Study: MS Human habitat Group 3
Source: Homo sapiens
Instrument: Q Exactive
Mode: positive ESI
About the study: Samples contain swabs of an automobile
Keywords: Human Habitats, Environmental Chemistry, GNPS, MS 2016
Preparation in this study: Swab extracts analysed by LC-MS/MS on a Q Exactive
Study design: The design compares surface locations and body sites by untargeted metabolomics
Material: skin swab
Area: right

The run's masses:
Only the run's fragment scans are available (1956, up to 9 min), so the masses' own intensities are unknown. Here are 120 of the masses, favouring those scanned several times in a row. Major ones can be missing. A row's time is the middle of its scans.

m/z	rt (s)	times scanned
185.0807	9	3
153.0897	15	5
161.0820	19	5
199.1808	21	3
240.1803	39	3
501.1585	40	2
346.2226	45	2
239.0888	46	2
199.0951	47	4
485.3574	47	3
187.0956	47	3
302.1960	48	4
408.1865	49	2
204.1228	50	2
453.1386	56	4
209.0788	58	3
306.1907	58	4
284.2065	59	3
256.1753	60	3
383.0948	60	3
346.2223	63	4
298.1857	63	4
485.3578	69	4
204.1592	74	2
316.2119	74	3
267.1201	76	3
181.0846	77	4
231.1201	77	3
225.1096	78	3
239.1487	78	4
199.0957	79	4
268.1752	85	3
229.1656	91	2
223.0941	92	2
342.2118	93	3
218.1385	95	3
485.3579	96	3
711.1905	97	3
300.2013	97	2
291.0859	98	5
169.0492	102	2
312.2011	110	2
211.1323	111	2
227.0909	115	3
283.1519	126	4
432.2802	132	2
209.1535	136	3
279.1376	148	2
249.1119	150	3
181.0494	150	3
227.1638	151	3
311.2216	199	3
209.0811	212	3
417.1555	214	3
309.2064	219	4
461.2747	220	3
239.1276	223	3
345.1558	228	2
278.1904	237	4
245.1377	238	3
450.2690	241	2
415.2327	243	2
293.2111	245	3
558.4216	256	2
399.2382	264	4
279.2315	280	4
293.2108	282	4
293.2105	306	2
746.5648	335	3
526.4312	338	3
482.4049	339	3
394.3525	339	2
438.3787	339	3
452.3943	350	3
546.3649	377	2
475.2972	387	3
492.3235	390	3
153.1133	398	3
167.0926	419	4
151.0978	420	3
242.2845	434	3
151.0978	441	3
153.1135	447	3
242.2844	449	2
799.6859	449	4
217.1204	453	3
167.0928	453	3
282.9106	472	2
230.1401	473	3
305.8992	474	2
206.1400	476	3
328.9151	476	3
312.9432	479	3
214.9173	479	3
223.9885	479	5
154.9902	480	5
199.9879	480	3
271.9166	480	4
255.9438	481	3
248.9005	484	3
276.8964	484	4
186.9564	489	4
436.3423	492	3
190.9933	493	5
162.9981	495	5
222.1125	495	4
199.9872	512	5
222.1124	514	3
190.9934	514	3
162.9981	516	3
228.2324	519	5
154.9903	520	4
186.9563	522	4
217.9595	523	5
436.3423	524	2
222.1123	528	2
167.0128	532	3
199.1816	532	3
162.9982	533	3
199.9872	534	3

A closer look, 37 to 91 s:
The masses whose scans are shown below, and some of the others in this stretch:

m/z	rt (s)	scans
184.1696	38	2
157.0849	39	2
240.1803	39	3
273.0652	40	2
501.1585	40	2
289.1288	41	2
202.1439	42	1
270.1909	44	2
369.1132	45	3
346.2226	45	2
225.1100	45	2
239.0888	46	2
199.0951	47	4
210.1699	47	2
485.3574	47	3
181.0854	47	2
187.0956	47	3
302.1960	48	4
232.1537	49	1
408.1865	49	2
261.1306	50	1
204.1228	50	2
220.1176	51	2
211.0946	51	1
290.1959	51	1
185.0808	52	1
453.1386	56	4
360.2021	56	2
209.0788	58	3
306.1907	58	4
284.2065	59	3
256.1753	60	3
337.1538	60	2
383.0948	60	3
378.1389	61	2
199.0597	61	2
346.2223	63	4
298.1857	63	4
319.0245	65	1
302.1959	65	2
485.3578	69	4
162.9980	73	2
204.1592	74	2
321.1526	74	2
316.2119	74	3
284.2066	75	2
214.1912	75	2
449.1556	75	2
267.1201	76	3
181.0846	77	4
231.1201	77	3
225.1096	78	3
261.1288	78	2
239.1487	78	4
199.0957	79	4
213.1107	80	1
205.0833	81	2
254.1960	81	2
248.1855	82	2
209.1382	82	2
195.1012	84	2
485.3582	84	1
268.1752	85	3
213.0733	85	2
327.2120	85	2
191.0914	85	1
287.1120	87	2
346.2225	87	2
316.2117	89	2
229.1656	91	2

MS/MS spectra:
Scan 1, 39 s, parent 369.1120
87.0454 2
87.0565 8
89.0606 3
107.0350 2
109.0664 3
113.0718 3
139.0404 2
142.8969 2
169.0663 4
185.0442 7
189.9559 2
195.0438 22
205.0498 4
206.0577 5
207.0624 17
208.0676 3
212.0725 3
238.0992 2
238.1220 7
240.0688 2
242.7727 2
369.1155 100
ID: Mass differences fit C5H7NO3 to 240.0688. Small ions: 113.0718 C5H9N2O+, 89.0606 C4H9O2+.

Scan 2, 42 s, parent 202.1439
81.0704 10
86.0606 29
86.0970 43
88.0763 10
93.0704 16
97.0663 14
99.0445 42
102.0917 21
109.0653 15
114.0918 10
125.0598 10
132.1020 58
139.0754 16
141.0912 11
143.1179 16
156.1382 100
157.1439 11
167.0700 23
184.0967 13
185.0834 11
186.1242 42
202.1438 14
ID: C10H20NO3+; most likely C10H19NO3 as [M+H]+. No structure assigned. Likely class: Carboxylic acids and derivatives.
Fragment ions: 202.1438 precursor; 156.1382 C9H18NO+ (loss of CH2O2); 141.0912 C8H13O2+ (loss of C2H7NO); 139.0754 C8H11O2+; 132.1020 C6H14NO2+ (loss of C4H6O); 125.0598 C7H9O2+; 114.0918 C6H12NO+ (loss of C4H8O2); 109.0653 C7H9O+; 102.0917 C5H12NO+; 99.0445 C5H7O2+; 93.0704 C7H9+; 88.0763 C4H10NO+; 86.0970 C5H12N+; 86.0606 C4H8NO+; 81.0704 C6H9+

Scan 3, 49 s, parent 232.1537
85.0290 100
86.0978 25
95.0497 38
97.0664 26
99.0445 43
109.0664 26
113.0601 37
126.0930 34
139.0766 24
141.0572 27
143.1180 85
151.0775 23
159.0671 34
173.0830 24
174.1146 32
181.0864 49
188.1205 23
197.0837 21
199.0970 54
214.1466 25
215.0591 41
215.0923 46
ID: Ion formula C11H22NO4+; adduct and structure open.

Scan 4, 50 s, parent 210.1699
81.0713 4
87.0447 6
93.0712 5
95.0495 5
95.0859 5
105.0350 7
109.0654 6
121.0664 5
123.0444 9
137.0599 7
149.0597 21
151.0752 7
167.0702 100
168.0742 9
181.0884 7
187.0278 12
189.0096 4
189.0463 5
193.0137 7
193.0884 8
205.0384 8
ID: No annotation.

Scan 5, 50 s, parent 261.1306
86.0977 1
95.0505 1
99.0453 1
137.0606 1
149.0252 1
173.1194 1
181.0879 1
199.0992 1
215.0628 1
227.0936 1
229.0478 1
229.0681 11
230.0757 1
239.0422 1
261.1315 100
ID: Ion formula C10H22NaO6+; adduct and structure open. Another ion of the same compound would help confirm this.

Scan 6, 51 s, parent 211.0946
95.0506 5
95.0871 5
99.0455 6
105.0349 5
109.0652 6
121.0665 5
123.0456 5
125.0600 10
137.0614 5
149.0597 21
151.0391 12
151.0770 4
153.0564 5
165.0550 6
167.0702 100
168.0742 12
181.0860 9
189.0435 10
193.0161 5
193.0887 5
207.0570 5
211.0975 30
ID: Tentative composition C9H16NaO4+. A better scan would help confirm this.

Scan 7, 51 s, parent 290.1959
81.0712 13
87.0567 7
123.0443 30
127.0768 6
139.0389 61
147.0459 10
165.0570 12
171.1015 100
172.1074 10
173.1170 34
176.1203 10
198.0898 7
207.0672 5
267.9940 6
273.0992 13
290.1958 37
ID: Tentative composition C14H28NO5+. A better scan would help confirm this.
Fragment ions: 290.1958 precursor; 173.1170 C9H17O3+; 171.1015 C9H15O3+; 139.0389 C7H7O3+; 123.0443 C7H7O2+

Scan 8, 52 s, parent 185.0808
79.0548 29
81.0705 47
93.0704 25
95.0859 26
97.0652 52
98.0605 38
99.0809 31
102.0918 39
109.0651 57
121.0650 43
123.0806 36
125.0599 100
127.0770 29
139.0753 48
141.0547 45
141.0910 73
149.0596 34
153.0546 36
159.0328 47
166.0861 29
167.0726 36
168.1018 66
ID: C9H13O4+; most likely C9H12O4 as [M+H]+. No structure assigned.
Candidates for C9H12O4 [M+H]+, with the chance of each: Vanylglycol, COc1cc(C(O)CO)ccc1O 0.15; not listed 0.85
Fragment ions: 153.0546 C8H9O3+ (loss of CH4O); 149.0596 C9H9O2+ (loss of 2 H2O); 141.0910 C8H13O2+ (loss of CO2); 141.0547 C7H9O3+ (loss of C2H4O); 139.0753 C8H11O2+ (loss of CH2O2); 125.0599 C7H9O2+ (loss of C2H4O2); 123.0806 C8H11O+ (loss of CH2O3); 121.0650 C8H9O+ (loss of CH2O2 + H2O); 109.0651 C7H9O+ (loss of C2H4O3); 99.0809 C6H11O+ (loss of C3H2O3); 97.0652 C6H9O+ (loss of C3H4O3); 95.0859 C7H11+ (loss of C2H2O4); 93.0704 C7H9+ (loss of C2H4O4); 81.0705 C6H9+; 79.0548 C6H7+

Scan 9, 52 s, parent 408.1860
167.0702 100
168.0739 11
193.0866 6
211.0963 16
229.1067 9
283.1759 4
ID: Tentatively COc1cc(CC(O)CO)cc(OC)c1OC1OC(CO)C(O)C(O)C1O or a related isomer (C17H26O10, [M+NH4]+).
Fragment ions: 283.1759 C12H27O7+; 229.1067 C11H17O5+; 211.0963 C11H15O4+; 193.0866 C11H13O3+; 167.0702 C9H11O3+

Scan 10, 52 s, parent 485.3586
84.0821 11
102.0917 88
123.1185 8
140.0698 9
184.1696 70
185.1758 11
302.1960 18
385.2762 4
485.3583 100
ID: Tentatively CC1(C)CC(OC(=O)CCC(=O)OC2CC(C)(C)N(CCO)C(C)(C)C2)CC(C)(C)N1CCO (C26H48N2O6, [M+H]+). A better scan would help confirm this.
Candidates for C26H48N2O6 [M+H]+, with the chance of each: CC1(C)CC(OC(=O)CCC(=O)OC2CC(C)(C)N(CCO)C(C)(C)C2)CC(C)(C)N1CCO 0.65; CCON1C(C)(C)CC(OC(=O)CCC(=O)OC2CC(C)(C)N(OCC)C(C)(C)C2)CC1(C)C 0.04; not listed 0.31
Fragment ions: 485.3583 precursor; 385.2762 C25H37O3+; 302.1960 C15H28NO5+; 184.1696 C11H22NO+; 102.0917 C5H12NO+

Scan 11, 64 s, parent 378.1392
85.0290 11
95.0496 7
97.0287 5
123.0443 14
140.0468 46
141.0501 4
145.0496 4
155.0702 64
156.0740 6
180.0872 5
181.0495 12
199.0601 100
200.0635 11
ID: Glucosyringic acid, COc1cc(C(=O)O)cc(OC)c1OC1OC(CO)C(O)C(O)C1O or a close isomer (C15H20O10, [M+NH4]+). Likely class: Tannins.
Candidates for C15H20O10 [M+NH4]+, with the chance of each: Glucosyringic acid, COc1cc(C(=O)O)cc(OC)c1OC1OC(CO)C(O)C(O)C1O 0.40; Benzoic acid + 1O, 2MeO, O-Hex, COc1cc(C(=O)OC2OC(CO)C(O)C(O)C2O)cc(OC)c1O 0.12; not listed 0.48
Fragment ions: 199.0601 C9H11O5+; 181.0495 C9H9O4+; 180.0872 C6H14NO5+; 155.0702 C8H11O3+; 145.0496 C6H9O4+; 140.0468 C7H8O3+•; 123.0443 C7H7O2+; 97.0287 C5H5O2+; 95.0496 C6H7O+; 85.0290 C4H5O2+

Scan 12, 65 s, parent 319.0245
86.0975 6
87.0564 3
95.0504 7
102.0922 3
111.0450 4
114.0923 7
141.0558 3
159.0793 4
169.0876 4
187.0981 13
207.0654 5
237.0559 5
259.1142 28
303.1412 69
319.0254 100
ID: Small ions: 114.0923 C6H12NO+, 111.0450 C6H7O2+.

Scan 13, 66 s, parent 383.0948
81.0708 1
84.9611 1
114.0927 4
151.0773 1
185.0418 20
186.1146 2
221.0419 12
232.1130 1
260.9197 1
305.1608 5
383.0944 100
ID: Appears at about the same time as scan 11, and the two masses fit one molecule, C15H20O10, as [M+NH4]+ there and [M+Na]+ here. So this ion is probably C15H20NaO10+.
Candidates for C15H20O10 [M+Na]+, with the chance of each: COc1cc(C(=O)OC2OC(CO)C(O)C(O)C2O)cc(O)c1OC 0.14; Glucosyringic acid, COc1cc(C(=O)O)cc(OC)c1OC1OC(CO)C(O)C(O)C1O 0.08; Benzoic acid + 1O, 2MeO, O-Hex, COc1cc(C(=O)OC2OC(CO)C(O)C(O)C2O)cc(OC)c1O 0.08; COc1cc(C(=O)O)cc(CO)c1OC1OC(CO)C(O)C(O)C1O 0.08; COc1cc(C(=O)OC2C(O)C(O)C(O)C(O)C2O)cc(OC)c1O 0.06; not listed 0.56
Fragment ions: 383.0944 precursor; 221.0419 C9H10NaO5+; 185.0418 C6H10NaO5+; 81.0708 C6H9+

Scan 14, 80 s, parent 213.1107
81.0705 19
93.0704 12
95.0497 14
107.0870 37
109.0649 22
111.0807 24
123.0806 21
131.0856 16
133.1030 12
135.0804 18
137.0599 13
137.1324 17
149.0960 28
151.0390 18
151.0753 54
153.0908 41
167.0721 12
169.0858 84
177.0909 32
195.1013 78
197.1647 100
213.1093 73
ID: Mass differences fit H2O to 195.1013, 2 H2O to 177.0909, C2H4O2 to 153.0908, CH2O2 + H2O to 149.0960. Small ions: 137.1324 C10H17+, 111.0807 C7H11O+, 93.0704 C7H9+.

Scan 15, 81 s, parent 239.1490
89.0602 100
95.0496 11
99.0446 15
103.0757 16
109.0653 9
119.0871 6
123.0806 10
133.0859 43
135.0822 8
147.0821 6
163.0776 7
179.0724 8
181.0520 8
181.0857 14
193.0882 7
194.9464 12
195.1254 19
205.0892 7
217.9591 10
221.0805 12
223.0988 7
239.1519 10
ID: Tentatively pentaethylene glycol, OCCOCCOCCOCCOCCO or a related isomer (C10H22O6, [M+H]+).
Candidates for C10H22O6 [M+H]+, with the chance of each: pentaethylene glycol, OCCOCCOCCOCCOCCO 0.43; not listed 0.57
Fragment ions: 239.1519 precursor; 123.0806 C8H11O+; 109.0653 C7H9O+; 103.0757 C5H11O2+; 99.0446 C5H7O2+; 95.0496 C6H7O+; 89.0602 C4H9O2+

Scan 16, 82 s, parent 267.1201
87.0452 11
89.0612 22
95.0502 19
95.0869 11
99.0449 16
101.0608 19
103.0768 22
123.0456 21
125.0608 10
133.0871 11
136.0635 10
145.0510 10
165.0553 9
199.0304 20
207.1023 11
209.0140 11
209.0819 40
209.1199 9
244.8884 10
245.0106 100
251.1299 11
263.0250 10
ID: Small ions: 125.0608 C7H9O2+, 99.0449 C5H7O2+, 95.0502 C6H7O+.

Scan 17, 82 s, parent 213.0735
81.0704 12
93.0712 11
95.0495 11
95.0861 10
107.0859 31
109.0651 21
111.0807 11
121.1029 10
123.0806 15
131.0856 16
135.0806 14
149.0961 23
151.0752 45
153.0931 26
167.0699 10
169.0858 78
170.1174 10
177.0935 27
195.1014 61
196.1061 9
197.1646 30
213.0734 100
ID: Tentative composition C8H14NaO5+. Another ion of the same compound would help confirm this.

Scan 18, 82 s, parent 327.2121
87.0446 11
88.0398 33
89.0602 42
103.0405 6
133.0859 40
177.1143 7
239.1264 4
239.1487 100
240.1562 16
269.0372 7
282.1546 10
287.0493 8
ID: C13H31N2O7+; most likely C13H27NO7 as [M+NH4]+. No structure assigned.
Fragment ions: 282.1546 C11H24NO7+ (loss of C2H7N); 239.1487 C10H23O6+ (loss of C3H8N2O); 89.0602 C4H9O2+; 88.0398 C3H6NO2+; 87.0446 C4H7O2+

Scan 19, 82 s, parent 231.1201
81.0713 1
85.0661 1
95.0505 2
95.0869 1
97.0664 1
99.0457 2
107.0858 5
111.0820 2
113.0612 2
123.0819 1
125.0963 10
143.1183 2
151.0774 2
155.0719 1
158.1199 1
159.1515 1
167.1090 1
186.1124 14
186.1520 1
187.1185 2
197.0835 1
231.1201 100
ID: Ion formula C9H20NaO5+; adduct and structure open. Another ion of the same compound would help confirm this.

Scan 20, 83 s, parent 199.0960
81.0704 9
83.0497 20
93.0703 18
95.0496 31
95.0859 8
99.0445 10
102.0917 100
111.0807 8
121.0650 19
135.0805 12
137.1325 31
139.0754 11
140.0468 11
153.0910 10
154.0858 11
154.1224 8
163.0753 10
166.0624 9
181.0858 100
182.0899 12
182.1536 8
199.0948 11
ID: C10H15O4+; most likely C10H14O4 as [M+H]+. No structure assigned.
Fragment ions: 199.0948 precursor; 181.0858 C10H13O3+ (loss of H2O); 163.0753 C10H11O2+ (loss of 2 H2O); 153.0910 C9H13O2+ (loss of CH2O2); 140.0468 C7H8O3+•; 139.0754 C8H11O2+ (loss of C2H4O2); 135.0805 C9H11O+ (loss of CH2O2 + H2O); 121.0650 C8H9O+ (loss of C2H6O3); 111.0807 C7H11O+ (loss of C3H4O3); 99.0445 C5H7O2+; 95.0859 C7H11+; 95.0496 C6H7O+; 93.0703 C7H9+; 83.0497 C5H7O+; 81.0704 C6H9+

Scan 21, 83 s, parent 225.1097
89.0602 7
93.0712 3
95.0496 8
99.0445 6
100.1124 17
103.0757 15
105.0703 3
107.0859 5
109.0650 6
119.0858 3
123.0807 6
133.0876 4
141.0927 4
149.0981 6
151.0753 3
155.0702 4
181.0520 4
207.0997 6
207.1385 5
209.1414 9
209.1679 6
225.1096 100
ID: C10H18NaO4+; most likely C10H18O4 as [M+Na]+. No structure assigned.

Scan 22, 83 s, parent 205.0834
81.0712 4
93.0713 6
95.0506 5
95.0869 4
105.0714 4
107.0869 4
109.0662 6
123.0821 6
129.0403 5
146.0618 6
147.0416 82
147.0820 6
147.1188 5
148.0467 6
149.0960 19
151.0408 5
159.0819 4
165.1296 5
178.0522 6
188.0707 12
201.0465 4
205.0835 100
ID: C10H14NaO3+; most likely C10H14O3 as [M+Na]+. No structure assigned. Another ion of the same compound would help confirm this.
Fragment ions: 205.0835 precursor; 147.0416 C7H8NaO2+ (loss of C3H6O)

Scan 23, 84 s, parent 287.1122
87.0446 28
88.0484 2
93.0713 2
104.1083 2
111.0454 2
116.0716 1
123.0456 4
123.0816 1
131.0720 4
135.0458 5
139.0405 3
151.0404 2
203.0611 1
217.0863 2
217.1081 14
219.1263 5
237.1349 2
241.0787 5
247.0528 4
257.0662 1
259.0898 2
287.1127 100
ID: Tentative composition C13H19O7+. A better scan would help confirm this.
Fragment ions: 287.1127 precursor; 257.0662 C11H13O7+ (loss of C2H6); 217.1081 C10H17O5+ (loss of C3H2O2); 123.0816 C8H11O+; 87.0446 C4H7O2+

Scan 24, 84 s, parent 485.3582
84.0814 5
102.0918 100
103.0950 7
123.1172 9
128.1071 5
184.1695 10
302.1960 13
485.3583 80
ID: [M+H]+ of C26H48N2O6, probably CC1(C)CC(OC(=O)CCC(=O)OC2CC(C)(C)N(CCO)C(C)(C)C2)CC(C)(C)N1CCO. Likely class: Piperidines.
Candidates for C26H48N2O6 [M+H]+, with the chance of each: CC1(C)CC(OC(=O)CCC(=O)OC2CC(C)(C)N(CCO)C(C)(C)C2)CC(C)(C)N1CCO 0.72; CCON1C(C)(C)CC(OC(=O)CCC(=O)OC2CC(C)(C)N(OCC)C(C)(C)C2)CC1(C)C 0.04; not listed 0.24
Fragment ions: 485.3583 precursor; 302.1960 C15H28NO5+ (piece *OC(=O)CCC(=O)OC1CC(C)(C)N(CCO)C(C)(C)C1); 184.1695 C11H22NO+ (piece *C1CC(C)(C)N(CCO)C(C)(C)C1); 128.1071 C7H14NO+; 123.1172 C9H15+; 102.0918 C5H12NO+; 84.0814 C5H10N+ tetrahydropyridinium (piperidine type)

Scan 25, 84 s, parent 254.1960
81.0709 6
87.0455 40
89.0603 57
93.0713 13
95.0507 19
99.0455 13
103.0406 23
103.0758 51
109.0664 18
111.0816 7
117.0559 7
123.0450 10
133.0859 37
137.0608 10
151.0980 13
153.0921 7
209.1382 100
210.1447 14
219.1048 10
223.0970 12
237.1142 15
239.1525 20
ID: C11H28NO5+; most likely C11H24O5 as [M+NH4]+. No structure assigned.
Fragment ions: 209.1382 C9H21O5+ (loss of C2H7N); 111.0816 C7H11O+; 103.0758 C5H11O2+; 89.0603 C4H9O2+; 81.0709 C6H9+

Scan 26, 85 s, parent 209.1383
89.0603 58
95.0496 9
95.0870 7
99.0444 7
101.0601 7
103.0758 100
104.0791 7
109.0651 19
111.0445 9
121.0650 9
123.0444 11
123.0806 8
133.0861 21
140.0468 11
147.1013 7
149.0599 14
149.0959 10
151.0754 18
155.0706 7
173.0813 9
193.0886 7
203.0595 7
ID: Tentatively COCCOCCOCCOCCO (C9H20O5, [M+H]+).
Candidates for C9H20O5 [M+H]+, with the chance of each: COCCOCCOCCOCCO 0.54; not listed 0.46
Fragment ions: 147.1013 C7H15O3+ (loss of C2H6O2); 123.0806 C8H11O+; 121.0650 C8H9O+; 111.0445 C6H7O2+; 109.0651 C7H9O+; 103.0758 C5H11O2+; 101.0601 C5H9O2+; 99.0444 C5H7O2+; 95.0496 C6H7O+; 89.0603 C4H9O2+

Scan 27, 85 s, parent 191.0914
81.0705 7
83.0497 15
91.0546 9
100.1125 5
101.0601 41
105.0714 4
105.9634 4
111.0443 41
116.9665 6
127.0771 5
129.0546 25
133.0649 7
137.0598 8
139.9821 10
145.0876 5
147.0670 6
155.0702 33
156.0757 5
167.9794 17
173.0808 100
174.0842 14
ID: Tentatively 6-(2-hydroxyethoxy)-6-oxohexanoic acid, O=C(O)CCCCC(=O)OCCO (C8H14O5, [M+H]+).
Candidates for C8H14O5 [M+H]+, with the chance of each: 6-(2-hydroxyethoxy)-6-oxohexanoic acid, O=C(O)CCCCC(=O)OCCO 0.51; 5-(2-hydroxy-1,3-dioxolan-2-yl)pentanoic acid, O=C(O)CCCCC1(O)OCCO1 0.03; not listed 0.46
Fragment ions: 173.0808 C8H13O4+ (loss of H2O); 155.0702 C8H11O3+ (loss of 2 H2O); 137.0598 C8H9O2+ (loss of 3 H2O); 129.0546 C6H9O3+ (loss of C2H6O2); 111.0443 C6H7O2+; 101.0601 C5H9O2+ (loss of C3H6O3); 91.0546 C7H7+; 83.0497 C5H7O+; 81.0705 C6H9+

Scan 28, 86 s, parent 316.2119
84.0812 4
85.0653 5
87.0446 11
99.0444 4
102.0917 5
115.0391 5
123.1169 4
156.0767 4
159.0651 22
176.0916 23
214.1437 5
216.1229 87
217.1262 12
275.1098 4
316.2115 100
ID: Tentatively COC(=O)CCC(=O)OCCN1C(C)(C)CC(O)CC1(C)C (C16H29NO5, [M+H]+).
Candidates for C16H29NO5 [M+H]+, with the chance of each: COC(=O)CCC(=O)OCCN1C(C)(C)CC(O)CC1(C)C 0.63; C=C(CC(=O)OC)OOCCN1C(C)(C)CC(O)CC1(C)C 0.06; COC(=O)CCC(=O)OCCN1C(C)(C)CCC(O)C1(C)C 0.03; not listed 0.28
Fragment ions: 316.2115 precursor; 216.1229 C10H18NO4+; 214.1437 C11H20NO3+; 176.0916 C7H14NO4+; 159.0651 C7H11O4+; 123.1169 C9H15+; 115.0391 C5H7O3+; 102.0917 C5H12NO+; 99.0444 C5H7O2+; 87.0446 C4H7O2+; 85.0653 C5H9O+; 84.0812 C5H10N+

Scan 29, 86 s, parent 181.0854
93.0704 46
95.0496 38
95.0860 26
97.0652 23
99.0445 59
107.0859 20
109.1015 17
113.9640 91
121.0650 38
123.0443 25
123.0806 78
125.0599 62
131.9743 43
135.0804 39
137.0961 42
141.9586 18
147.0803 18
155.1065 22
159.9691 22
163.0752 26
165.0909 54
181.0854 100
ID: Comes out with scan 20, and together they fit one molecule, C10H14O4, as [M+H]+ there and [M+H-H2O]+ here. The ion is then C10H13O3+.
Fragment ions: 181.0854 precursor; 163.0752 C10H11O2+ (loss of H2O); 137.0961 C9H13O+ (loss of CO2); 135.0804 C9H11O+ (loss of CH2O2); 125.0599 C7H9O2+ (loss of C3H4O); 123.0806 C8H11O+ (loss of C2H2O2); 123.0443 C7H7O2+ (loss of C3H6O); 121.0650 C8H9O+ (loss of C2H4O2); 109.1015 C8H13+ (loss of C2O3); 107.0859 C8H11+ (loss of C2H2O3); 99.0445 C5H7O2+ (loss of C5H6O); 97.0652 C6H9O+ (loss of C4H4O2); 95.0860 C7H11+ (loss of C3H2O3); 95.0496 C6H7O+ (loss of C4H6O2); 93.0704 C7H9+ (loss of C3H4O3)

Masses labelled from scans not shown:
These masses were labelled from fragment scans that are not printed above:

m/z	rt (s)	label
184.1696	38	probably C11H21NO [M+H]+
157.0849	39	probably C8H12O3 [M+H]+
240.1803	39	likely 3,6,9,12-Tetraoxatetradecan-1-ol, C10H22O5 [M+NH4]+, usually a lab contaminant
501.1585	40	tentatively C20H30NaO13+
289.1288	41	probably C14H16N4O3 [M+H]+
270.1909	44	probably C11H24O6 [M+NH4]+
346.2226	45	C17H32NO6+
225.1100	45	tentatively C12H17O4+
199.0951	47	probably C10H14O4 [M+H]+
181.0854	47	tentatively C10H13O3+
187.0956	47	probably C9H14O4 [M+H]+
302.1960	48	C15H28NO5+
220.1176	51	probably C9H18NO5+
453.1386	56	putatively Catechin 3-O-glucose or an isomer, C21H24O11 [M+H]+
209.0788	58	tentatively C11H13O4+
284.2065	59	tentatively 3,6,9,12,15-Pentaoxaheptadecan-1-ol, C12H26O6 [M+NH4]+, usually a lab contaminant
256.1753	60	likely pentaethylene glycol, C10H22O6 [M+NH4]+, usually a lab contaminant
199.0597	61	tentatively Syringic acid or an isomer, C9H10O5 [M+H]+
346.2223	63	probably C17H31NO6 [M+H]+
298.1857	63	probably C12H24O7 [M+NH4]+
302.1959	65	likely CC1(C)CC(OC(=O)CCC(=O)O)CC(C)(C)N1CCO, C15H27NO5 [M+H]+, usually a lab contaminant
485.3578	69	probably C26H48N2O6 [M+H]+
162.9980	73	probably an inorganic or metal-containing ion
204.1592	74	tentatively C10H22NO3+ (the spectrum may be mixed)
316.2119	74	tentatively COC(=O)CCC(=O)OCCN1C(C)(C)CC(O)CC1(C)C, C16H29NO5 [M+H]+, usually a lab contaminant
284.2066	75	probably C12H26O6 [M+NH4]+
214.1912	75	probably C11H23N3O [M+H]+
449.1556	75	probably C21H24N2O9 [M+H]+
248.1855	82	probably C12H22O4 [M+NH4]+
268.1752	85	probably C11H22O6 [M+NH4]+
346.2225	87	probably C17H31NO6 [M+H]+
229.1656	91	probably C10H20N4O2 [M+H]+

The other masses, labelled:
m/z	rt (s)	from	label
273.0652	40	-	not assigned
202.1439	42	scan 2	probably C10H19NO3 [M+H]+
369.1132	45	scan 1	not assigned
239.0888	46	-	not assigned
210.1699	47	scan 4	not assigned
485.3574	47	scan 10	tentatively CC1(C)CC(OC(=O)CCC(=O)OC2CC(C)(C)N(CCO)C(C)(C)C2)CC(C)(C)N1CCO, C26H48N2O6 [M+H]+, usually a lab contaminant
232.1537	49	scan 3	probably C11H22NO4+
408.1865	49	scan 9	tentatively COc1cc(CC(O)CO)cc(OC)c1OC1OC(CO)C(O)C(O)C1O or an isomer, C17H26O10 [M+NH4]+
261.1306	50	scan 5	probably C10H22NaO6+
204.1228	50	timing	probably [M+NH4]+ of the molecule that gives 187.0956 (C9H14O4)
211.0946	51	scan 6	tentatively C9H16NaO4+
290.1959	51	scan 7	tentatively C14H28NO5+
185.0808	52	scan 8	probably C9H12O4 [M+H]+
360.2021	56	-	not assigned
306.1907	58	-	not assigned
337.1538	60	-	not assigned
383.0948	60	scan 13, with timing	probably [M+Na]+ of the molecule that gives 378.1389 (Glucosyringic acid or an isomer)
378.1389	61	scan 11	Glucosyringic acid or an isomer, C15H20O10 [M+NH4]+
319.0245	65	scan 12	not assigned
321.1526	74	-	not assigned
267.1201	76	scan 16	not assigned
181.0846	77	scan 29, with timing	probably [M+H-H2O]+ of the molecule that gives 199.0957 (C10H14O4)
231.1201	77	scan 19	probably C9H20NaO5+
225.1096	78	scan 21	probably C10H18O4 [M+Na]+
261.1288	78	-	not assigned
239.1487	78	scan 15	tentatively pentaethylene glycol or an isomer, C10H22O6 [M+H]+, usually a lab contaminant
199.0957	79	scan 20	probably C10H14O4 [M+H]+
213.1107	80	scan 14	not assigned
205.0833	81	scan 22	probably C10H14O3 [M+Na]+
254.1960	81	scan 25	probably C11H24O5 [M+NH4]+
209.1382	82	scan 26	tentatively COCCOCCOCCOCCO, C9H20O5 [M+H]+, usually a lab contaminant
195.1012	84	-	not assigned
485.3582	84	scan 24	likely CC1(C)CC(OC(=O)CCC(=O)OC2CC(C)(C)N(CCO)C(C)(C)C2)CC(C)(C)N1CCO, C26H48N2O6 [M+H]+, usually a lab contaminant
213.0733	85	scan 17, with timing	probably [M+Na]+ of the molecule that gives 191.0914 (tentatively 6-(2-hydroxyethoxy)-6-oxohexanoic acid), usually a lab contaminant
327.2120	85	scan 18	probably C13H27NO7 [M+NH4]+
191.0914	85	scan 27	tentatively 6-(2-hydroxyethoxy)-6-oxohexanoic acid, C8H14O5 [M+H]+, usually a lab contaminant
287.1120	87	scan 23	tentatively C13H19O7+
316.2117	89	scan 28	tentatively COC(=O)CCC(=O)OCCN1C(C)(C)CC(O)CC1(C)C, C16H29NO5 [M+H]+, usually a lab contaminant

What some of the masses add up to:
- At 47 s, 2 masses probably come from one molecule, C9H14O4: 187.0956 [M+H]+ and 204.1228 [M+NH4]+.
- At 61 s, 2 masses probably come from one molecule, Glucosyringic acid or an isomer (C15H20O10): 378.1389 [M+NH4]+ and 383.0948 [M+Na]+.
- At 79 s, 2 masses probably come from one molecule, C10H14O4: 199.0957 [M+H]+ and 181.0846 [M+H-H2O]+.
- At 85 s, 2 masses probably come from one molecule, tentatively 6-(2-hydroxyethoxy)-6-oxohexanoic acid (C8H14O5), usually a lab contaminant: 191.0914 [M+H]+ and 213.0733 [M+Na]+.